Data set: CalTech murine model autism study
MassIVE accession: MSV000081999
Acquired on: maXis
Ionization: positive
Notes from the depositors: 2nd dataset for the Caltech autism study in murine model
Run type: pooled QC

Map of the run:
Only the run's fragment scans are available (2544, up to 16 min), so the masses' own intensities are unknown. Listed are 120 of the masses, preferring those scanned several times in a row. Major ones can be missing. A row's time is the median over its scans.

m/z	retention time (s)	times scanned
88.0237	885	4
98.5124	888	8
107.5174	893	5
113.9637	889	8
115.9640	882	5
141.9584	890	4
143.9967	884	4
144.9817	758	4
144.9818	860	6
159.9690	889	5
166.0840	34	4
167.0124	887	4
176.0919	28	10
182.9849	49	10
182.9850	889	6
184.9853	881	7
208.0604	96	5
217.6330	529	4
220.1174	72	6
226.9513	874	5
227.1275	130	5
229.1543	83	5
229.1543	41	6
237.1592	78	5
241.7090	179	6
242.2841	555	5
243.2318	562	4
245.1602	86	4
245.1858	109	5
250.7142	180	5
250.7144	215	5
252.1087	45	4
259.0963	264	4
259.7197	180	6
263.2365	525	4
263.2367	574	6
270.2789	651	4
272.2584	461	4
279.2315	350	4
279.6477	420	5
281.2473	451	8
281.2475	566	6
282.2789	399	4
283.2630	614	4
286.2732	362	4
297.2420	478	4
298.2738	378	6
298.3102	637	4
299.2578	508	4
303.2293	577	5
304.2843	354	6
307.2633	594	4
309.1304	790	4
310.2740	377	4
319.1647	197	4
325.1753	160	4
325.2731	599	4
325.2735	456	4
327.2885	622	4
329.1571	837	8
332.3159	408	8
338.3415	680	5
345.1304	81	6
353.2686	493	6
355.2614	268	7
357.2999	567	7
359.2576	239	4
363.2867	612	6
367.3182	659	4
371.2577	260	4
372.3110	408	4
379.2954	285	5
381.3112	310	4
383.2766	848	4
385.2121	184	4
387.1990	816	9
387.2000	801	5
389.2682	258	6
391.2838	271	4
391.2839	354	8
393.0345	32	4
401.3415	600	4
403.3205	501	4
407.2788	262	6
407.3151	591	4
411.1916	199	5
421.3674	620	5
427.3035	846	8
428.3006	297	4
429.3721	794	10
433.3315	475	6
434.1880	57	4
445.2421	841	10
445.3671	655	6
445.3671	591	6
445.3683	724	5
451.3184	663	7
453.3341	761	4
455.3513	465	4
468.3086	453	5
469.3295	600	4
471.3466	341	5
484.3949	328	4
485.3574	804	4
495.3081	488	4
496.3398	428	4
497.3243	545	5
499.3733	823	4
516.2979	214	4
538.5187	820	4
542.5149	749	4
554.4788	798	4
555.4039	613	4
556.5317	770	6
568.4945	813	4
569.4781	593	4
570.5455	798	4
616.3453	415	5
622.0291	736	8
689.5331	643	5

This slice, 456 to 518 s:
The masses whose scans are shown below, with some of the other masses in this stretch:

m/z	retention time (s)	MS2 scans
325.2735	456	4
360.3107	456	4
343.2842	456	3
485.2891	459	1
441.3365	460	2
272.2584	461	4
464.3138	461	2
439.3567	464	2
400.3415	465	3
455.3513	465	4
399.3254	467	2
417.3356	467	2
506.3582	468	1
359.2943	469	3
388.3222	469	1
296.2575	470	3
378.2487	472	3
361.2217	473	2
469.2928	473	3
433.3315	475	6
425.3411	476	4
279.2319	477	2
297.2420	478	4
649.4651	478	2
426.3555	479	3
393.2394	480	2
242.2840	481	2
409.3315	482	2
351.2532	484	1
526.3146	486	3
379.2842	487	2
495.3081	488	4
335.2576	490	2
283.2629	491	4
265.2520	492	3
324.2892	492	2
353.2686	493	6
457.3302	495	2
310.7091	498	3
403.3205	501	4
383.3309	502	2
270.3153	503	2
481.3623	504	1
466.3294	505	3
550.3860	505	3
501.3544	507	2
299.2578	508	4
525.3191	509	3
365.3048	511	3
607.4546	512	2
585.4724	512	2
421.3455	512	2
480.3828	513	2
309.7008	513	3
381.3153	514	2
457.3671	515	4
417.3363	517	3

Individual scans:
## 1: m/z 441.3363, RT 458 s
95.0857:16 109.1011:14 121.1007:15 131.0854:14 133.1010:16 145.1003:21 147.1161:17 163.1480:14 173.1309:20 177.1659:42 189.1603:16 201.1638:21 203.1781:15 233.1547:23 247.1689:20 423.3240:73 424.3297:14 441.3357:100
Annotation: Ion formula C29H45O3+; adduct and structure open. (p = 1.00).
Peak formulas, by exact mass: m/z 441.3357 precursor; m/z 423.3240 C29H43O2+ loss of H2O; m/z 247.1689 C16H23O2+ loss of C13H22O; m/z 203.1781 C15H23+; m/z 201.1638 C15H21+; m/z 163.1480 C12H19+; m/z 147.1161 C11H15+; m/z 145.1003 C11H13+; m/z 133.1010 C10H13+; m/z 131.0854 C10H11+; m/z 121.1007 C9H13+; m/z 109.1011 C8H13+; m/z 95.0857 C7H11+

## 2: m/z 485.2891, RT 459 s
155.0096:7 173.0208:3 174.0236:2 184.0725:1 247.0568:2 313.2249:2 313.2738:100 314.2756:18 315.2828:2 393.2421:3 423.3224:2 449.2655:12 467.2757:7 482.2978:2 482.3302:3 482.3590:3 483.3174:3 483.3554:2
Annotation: Lipid LPG 16:0 (C22H45O9P, [M+H]+), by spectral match.
Peak formulas, by exact mass: m/z 449.2655 C22H42O7P+ loss of 2 H2O; m/z 313.2738 C19H37O3+ loss of C3H9O6P; m/z 247.0568 C6H16O8P+; m/z 173.0208 C3H10O6P+; m/z 155.0096 C3H8O5P+

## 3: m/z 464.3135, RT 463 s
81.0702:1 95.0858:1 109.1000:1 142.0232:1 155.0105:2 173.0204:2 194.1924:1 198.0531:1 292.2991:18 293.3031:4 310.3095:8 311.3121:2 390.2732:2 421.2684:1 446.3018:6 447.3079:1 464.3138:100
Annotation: LPE O-18:2, C23H46NO6P, [M+H]+ (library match).
Peak formulas, by exact mass: m/z 464.3138 precursor; m/z 446.3018 C23H45NO5P+ loss of H2O; m/z 310.3095 C20H40NO+ loss of C3H7O5P; m/z 292.2991 C20H38N+ loss of C3H9O6P; m/z 198.0531 C5H13NO5P+; m/z 173.0204 C3H10O6P+; m/z 155.0105 C3H8O5P+

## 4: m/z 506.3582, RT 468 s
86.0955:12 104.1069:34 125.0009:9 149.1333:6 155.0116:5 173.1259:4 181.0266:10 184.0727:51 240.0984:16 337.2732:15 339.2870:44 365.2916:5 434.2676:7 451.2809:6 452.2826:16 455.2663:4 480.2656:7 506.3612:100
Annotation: Best ion formula, uncertain: C26H53NO6P+. (p = 0.65). Likely class: Glycerophospholipids.
Peak formulas, by exact mass: m/z 506.3612 precursor; m/z 434.2676 C21H41NO6P+ loss of C5H12; m/z 337.2732 C21H37O3+; m/z 240.0984 C8H19NO5P+; m/z 184.0727 C5H15NO4P+; m/z 181.0266 C5H10O5P+; m/z 149.1333 C11H17+; m/z 104.1069 C5H14NO+; m/z 86.0955 C5H12N+

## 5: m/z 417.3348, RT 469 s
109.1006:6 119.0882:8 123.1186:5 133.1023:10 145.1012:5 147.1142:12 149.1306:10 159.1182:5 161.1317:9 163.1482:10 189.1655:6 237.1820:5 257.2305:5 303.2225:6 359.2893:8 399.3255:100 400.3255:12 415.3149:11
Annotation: Ion formula C27H45O3+; adduct and structure open. (p = 1.00). Likely class: Steroids and steroid derivatives.
Peak formulas, by exact mass: m/z 399.3255 C27H43O2+ loss of H2O; m/z 163.1482 C12H19+; m/z 161.1317 C12H17+; m/z 145.1012 C11H13+; m/z 109.1006 C8H13+
Candidates for C27H44O3 [M+H]+, with the chance of each: Secalciferol, C=C1CCC(O)CC1=CC=C1CCCC2(C)C1CCC2C(C)CCC(O)C(C)(C)O 21%; Tacalcitol, C=C1C(=CC=C2CCCC3(C)C2CCC3C(C)CCC(O)C(C)C)CC(O)CC1O 13%; 3-hydroxy-5-cholestenoic acid, CC(CCCC(C)C1CCC2C3CC=C4CC(O)CCC4(C)C3CCC12C)C(=O)O 7%; not listed 59%

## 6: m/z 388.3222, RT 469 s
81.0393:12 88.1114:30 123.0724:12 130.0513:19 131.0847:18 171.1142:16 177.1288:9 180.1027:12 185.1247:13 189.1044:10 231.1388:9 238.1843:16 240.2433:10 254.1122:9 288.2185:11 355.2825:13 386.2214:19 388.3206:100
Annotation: Best ion formula, uncertain: C25H42NO2+. A better scan would help confirm this.

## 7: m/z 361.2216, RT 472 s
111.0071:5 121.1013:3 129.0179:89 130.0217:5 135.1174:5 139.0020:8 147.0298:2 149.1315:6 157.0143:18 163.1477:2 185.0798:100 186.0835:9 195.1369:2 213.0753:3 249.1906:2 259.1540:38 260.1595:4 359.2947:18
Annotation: Ion formula C18H33O7+; adduct and structure open. (p = 1.00). Likely class: Carboxylic acids and derivatives.
Peak formulas, by exact mass: m/z 259.1540 C13H23O5+ loss of C5H10O2; m/z 185.0798 C9H13O4+ loss of C9H20O3; m/z 149.1315 C11H17+; m/z 135.1174 C10H15+; m/z 129.0179 C5H5O4+; m/z 111.0071 C5H3O3+

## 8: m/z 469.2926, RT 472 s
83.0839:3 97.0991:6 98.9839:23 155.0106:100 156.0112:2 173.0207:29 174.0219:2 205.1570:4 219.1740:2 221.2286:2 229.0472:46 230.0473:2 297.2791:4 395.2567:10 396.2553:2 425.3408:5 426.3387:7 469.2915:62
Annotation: Lipid LPG O-16:1 (C22H45O8P, [M+H]+); chains and positions are not fixed. (p = 0.92).
Peak formulas, by exact mass: m/z 469.2915 precursor; m/z 395.2567 C19H40O6P+ loss of C3H6O2; m/z 297.2791 C19H37O2+ loss of C3H9O6P; m/z 229.0472 C6H14O7P+; m/z 173.0207 C3H10O6P+; m/z 155.0106 C3H8O5P+; m/z 98.9839 H4O4P+

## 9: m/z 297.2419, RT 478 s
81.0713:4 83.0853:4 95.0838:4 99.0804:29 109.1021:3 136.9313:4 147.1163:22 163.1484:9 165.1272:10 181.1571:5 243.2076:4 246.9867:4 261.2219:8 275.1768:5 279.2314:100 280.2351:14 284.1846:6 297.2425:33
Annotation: C18H33O3+; most likely C18H32O3 as [M+H]+. No structure assigned. (p = 0.93). Likely class: Fatty Acyls.
Peak formulas, by exact mass: m/z 297.2425 precursor; m/z 279.2314 C18H31O2+ loss of H2O; m/z 261.2219 C18H29O+ loss of 2 H2O; m/z 165.1272 C11H17O+ loss of C7H16O2; m/z 163.1484 C12H19+ loss of C6H14O3; m/z 147.1163 C11H15+; m/z 99.0804 C6H11O+ loss of C12H22O2

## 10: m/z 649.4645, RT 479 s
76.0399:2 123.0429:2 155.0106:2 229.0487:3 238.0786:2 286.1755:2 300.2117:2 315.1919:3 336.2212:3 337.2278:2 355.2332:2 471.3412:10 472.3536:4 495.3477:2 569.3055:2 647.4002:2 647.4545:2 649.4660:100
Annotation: Fragments with one fitting formula: 76.0399 C2H6NO2+. Formula: undetermined. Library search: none.

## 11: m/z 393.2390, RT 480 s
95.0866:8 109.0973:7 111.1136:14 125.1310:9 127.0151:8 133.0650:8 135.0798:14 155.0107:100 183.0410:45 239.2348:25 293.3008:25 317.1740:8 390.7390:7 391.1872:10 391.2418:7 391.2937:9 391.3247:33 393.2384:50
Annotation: C19H38O6P+; most likely C19H37O6P as [M+H]+. No structure assigned. (p = 0.80).
Peak formulas, by exact mass: m/z 393.2384 precursor; m/z 183.0410 C5H12O5P+; m/z 155.0107 C3H8O5P+; m/z 135.0798 C9H11O+; m/z 133.0650 C9H9O+; m/z 127.0151 C2H8O4P+
Candidates for C19H37O6P [M+H]+, with the chance of each: CPA(16:0/0:0), CCCCCCCCCCCCCCCC(=O)OCC1COP(=O)(O)O1 37%; not listed 63%

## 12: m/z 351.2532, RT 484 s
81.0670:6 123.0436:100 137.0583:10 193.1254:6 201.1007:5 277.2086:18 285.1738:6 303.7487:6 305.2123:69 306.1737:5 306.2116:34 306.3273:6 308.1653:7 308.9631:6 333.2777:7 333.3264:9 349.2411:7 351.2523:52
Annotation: Ion formula C21H35O4+; adduct and structure open.

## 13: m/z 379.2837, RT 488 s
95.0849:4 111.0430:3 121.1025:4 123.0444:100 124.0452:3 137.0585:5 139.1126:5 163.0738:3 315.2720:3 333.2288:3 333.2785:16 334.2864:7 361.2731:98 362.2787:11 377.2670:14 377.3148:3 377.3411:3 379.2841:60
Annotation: C23H39O4+; most likely C23H38O4 as [M+H]+. No structure assigned. (p = 0.96).
Peak formulas, by exact mass: m/z 379.2841 precursor; m/z 361.2731 C23H37O3+ loss of H2O; m/z 333.2785 C22H37O2+ loss of CH2O2; m/z 123.0444 C7H7O2+; m/z 95.0849 C7H11+
Candidates for C23H38O4 [M+H]+, with the chance of each: 17-(3,5-dihydroxyphenyl)heptadecanoic acid, O=C(O)CCCCCCCCCCCCCCCCc1cc(O)cc(O)c1 (in silico) 10%; not listed 90%

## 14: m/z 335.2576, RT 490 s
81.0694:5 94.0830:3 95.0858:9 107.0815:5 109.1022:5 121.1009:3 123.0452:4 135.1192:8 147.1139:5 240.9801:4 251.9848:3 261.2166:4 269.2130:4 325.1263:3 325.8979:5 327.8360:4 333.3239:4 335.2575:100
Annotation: Ion formula C21H35O3+; adduct and structure open.

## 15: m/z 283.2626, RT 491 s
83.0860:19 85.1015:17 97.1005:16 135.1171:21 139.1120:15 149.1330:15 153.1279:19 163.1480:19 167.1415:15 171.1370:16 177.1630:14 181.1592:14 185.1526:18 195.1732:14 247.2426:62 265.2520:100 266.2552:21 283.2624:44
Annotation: Ion formula C18H35O2+; adduct and structure open. (p = 1.00).
Peak formulas, by exact mass: m/z 283.2624 precursor; m/z 265.2520 C18H33O+ loss of H2O; m/z 247.2426 C18H31+ loss of 2 H2O; m/z 195.1732 C13H23O+ loss of C5H12O; m/z 185.1526 C11H21O2+ loss of C7H14; m/z 181.1592 C12H21O+ loss of C6H14O; m/z 171.1370 C10H19O2+ loss of C8H16; m/z 153.1279 C10H17O+ loss of C8H18O; m/z 149.1330 C11H17+; m/z 139.1120 C9H15O+ loss of C9H20O; m/z 135.1171 C10H15+; m/z 97.1005 C7H13+ loss of C11H22O2; m/z 85.1015 C6H13+ loss of C12H22O2; m/z 83.0860 C6H11+

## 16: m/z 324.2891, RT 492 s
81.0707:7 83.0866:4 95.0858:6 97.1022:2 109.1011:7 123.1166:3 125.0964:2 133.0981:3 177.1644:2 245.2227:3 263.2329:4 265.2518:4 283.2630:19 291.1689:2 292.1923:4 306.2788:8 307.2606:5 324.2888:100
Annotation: Ion formula C20H38NO2+; adduct and structure open. (p = 1.00).
Peak formulas, by exact mass: m/z 324.2888 precursor; m/z 306.2788 C20H36NO+ loss of H2O; m/z 283.2630 C18H35O2+ loss of C2H3N; m/z 265.2518 C18H33O+ loss of C2H5NO; m/z 177.1644 C13H21+ loss of C7H17NO2; m/z 125.0964 C8H13O+ loss of C12H25NO; m/z 123.1166 C9H15+; m/z 109.1011 C8H13+; m/z 95.0858 C7H11+; m/z 81.0707 C6H9+

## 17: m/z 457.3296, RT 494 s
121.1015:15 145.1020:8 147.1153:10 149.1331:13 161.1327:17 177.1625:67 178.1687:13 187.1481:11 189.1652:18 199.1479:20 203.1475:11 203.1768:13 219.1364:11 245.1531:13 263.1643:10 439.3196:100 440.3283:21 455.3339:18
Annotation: Ion formula C29H45O4+; adduct and structure open. (p = 1.00).
Peak formulas, by exact mass: m/z 440.3283 C29H44O3+•; m/z 439.3196 C29H43O3+ loss of H2O; m/z 263.1643 C16H23O3+ loss of C13H22O; m/z 245.1531 C16H21O2+; m/z 199.1479 C15H19+; m/z 187.1481 C14H19+; m/z 161.1327 C12H17+; m/z 149.1331 C11H17+; m/z 121.1015 C9H13+
Candidates for C29H44O4 [M+H]+, with the chance of each: CC(C)=CCCC1=C2C(CC3(C)C2CC(O)C2C4(C)CCC(O)C(C)C4CCC23C)OC1=O 10%; CC1C(O)CCC2(C)C1CCC1(C)C2C(=O)C=C2C3CC(C)(C(=O)O)CCC3(C)CCC21C 7%; not listed 83%

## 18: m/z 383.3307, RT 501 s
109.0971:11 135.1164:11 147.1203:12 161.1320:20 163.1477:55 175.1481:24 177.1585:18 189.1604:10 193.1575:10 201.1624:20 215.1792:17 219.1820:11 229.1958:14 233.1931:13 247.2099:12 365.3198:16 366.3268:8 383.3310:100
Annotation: Ion formula C27H43O+; adduct and structure open. (p = 1.00).
Peak formulas, by exact mass: m/z 383.3310 precursor; m/z 366.3268 C27H42+•; m/z 365.3198 C27H41+ loss of H2O; m/z 229.1958 C17H25+ loss of C10H18O; m/z 215.1792 C16H23+ loss of C11H20O; m/z 193.1575 C13H21O+ loss of C14H22; m/z 175.1481 C13H19+; m/z 163.1477 C12H19+; m/z 161.1320 C12H17+; m/z 135.1164 C10H15+

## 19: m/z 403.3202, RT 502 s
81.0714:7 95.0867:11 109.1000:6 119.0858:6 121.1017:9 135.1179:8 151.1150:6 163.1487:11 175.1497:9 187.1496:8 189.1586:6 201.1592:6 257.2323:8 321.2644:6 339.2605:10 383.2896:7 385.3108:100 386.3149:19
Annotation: Ion formula C26H43O3+; adduct and structure open. (p = 0.99).
Peak formulas, by exact mass: m/z 385.3108 C26H41O2+ loss of H2O; m/z 163.1487 C12H19+; m/z 121.1017 C9H13+; m/z 119.0858 C9H11+

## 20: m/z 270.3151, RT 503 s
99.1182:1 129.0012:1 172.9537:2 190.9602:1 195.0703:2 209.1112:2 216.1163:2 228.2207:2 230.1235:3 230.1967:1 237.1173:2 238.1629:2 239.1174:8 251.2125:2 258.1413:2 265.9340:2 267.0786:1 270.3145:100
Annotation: Ion formula C18H40N+; adduct and structure open.

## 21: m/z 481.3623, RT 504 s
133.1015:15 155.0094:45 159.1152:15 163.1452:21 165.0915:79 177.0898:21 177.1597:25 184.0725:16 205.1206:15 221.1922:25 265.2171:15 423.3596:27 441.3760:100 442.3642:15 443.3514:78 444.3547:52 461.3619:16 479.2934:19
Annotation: Fragments with one fitting formula: 165.0915 C10H13O2+, 133.1015 C10H13+. Formula: undetermined. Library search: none.

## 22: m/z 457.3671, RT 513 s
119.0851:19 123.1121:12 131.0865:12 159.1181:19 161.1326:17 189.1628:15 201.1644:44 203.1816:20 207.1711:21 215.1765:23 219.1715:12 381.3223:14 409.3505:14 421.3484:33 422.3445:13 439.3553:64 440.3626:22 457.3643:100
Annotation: Ion formula C30H49O3+; adduct and structure open. A better scan would help confirm this.

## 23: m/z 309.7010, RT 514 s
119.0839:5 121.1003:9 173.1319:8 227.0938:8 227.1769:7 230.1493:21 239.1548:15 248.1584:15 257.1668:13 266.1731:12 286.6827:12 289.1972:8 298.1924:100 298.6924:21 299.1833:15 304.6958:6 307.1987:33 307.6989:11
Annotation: Formula: undetermined. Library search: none.

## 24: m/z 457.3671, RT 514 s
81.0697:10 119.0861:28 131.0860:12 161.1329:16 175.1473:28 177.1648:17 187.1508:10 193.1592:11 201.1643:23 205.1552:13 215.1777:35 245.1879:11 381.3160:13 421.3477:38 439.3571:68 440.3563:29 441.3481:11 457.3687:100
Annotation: C30H49O3+; most likely C30H48O3 as [M+H]+. No structure assigned. (p = 0.82).
Peak formulas, by exact mass: m/z 457.3687 precursor; m/z 439.3571 C30H47O2+ loss of H2O; m/z 421.3477 C30H45O+ loss of 2 H2O; m/z 381.3160 C27H41O+ loss of C3H8O2; m/z 201.1643 C15H21+; m/z 193.1592 C13H21O+; m/z 175.1473 C13H19+; m/z 161.1329 C12H17+; m/z 131.0860 C10H11+; m/z 119.0861 C9H11+; m/z 81.0697 C6H9+

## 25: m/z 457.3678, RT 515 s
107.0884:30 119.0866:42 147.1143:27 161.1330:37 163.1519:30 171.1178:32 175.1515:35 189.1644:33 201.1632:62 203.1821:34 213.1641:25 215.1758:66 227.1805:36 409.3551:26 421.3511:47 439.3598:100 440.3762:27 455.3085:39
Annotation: Ion formula C30H49O3+; adduct and structure open.

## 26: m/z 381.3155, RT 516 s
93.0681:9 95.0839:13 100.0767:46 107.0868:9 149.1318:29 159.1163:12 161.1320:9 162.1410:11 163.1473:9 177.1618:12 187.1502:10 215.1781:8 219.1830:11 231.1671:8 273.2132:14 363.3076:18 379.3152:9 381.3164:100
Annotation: Best ion formula, uncertain: C27H41O+. A better scan would help confirm this.

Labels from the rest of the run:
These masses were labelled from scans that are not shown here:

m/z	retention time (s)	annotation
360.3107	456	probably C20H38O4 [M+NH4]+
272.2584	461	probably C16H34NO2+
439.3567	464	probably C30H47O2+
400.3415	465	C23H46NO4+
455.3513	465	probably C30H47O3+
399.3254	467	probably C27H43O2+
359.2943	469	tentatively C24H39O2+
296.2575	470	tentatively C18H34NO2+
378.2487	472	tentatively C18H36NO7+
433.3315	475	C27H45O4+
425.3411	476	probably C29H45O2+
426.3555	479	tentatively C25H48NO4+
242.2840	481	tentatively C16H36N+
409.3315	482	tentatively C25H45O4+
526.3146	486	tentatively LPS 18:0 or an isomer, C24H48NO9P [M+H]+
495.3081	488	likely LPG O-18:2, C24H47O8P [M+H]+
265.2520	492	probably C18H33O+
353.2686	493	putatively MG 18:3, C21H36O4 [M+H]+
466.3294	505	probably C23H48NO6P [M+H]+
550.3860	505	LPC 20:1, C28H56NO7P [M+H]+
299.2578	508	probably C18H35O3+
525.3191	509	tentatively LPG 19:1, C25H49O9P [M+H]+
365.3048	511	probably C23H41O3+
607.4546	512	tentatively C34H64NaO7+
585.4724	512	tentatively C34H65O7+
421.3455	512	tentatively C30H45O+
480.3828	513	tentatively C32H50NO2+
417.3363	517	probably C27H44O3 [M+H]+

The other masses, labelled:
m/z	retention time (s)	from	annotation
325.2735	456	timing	probably [M+H-H2O]+ of the molecule that gives 360.3107 (C20H38O4)
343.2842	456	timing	probably [M+H]+ of the molecule that gives 360.3107 (C20H38O4)
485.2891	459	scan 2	putatively LPG 16:0, C22H45O9P [M+H]+
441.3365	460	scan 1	C29H45O3+
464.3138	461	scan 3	putatively LPE O-18:2, C23H46NO6P [M+H]+
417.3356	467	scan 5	C27H45O3+
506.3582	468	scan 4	tentatively C26H53NO6P+
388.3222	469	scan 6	tentatively C25H42NO2+
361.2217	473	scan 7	C18H33O7+
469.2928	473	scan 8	LPG O-16:1, C22H45O8P [M+H]+
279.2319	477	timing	probably [M+H-H2O]+ of the molecule that gives 297.2420 (C18H32O3)
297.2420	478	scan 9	probably C18H32O3 [M+H]+
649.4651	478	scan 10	unlabelled
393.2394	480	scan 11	probably C19H37O6P [M+H]+
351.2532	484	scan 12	probably C21H35O4+
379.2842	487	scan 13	probably C23H38O4 [M+H]+
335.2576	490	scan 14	probably C21H35O3+
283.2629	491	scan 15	C18H35O2+
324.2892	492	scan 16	C20H38NO2+
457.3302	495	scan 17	C29H45O4+
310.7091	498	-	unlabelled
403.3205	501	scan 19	C26H43O3+
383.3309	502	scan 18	C27H43O+
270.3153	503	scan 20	probably C18H40N+
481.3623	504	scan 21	unlabelled
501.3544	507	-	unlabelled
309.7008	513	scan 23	unlabelled
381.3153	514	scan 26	tentatively C27H41O+
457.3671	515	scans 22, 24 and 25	probably C30H48O3 [M+H]+

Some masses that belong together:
- At 456 s, 3 masses probably come from one molecule, C20H38O4: 360.3107 [M+NH4]+, 343.2842 [M+H]+ and 325.2735 [M+H-H2O]+.
- At 478 s, 2 masses probably come from one molecule, C18H32O3: 297.2420 [M+H]+ and 279.2319 [M+H-H2O]+.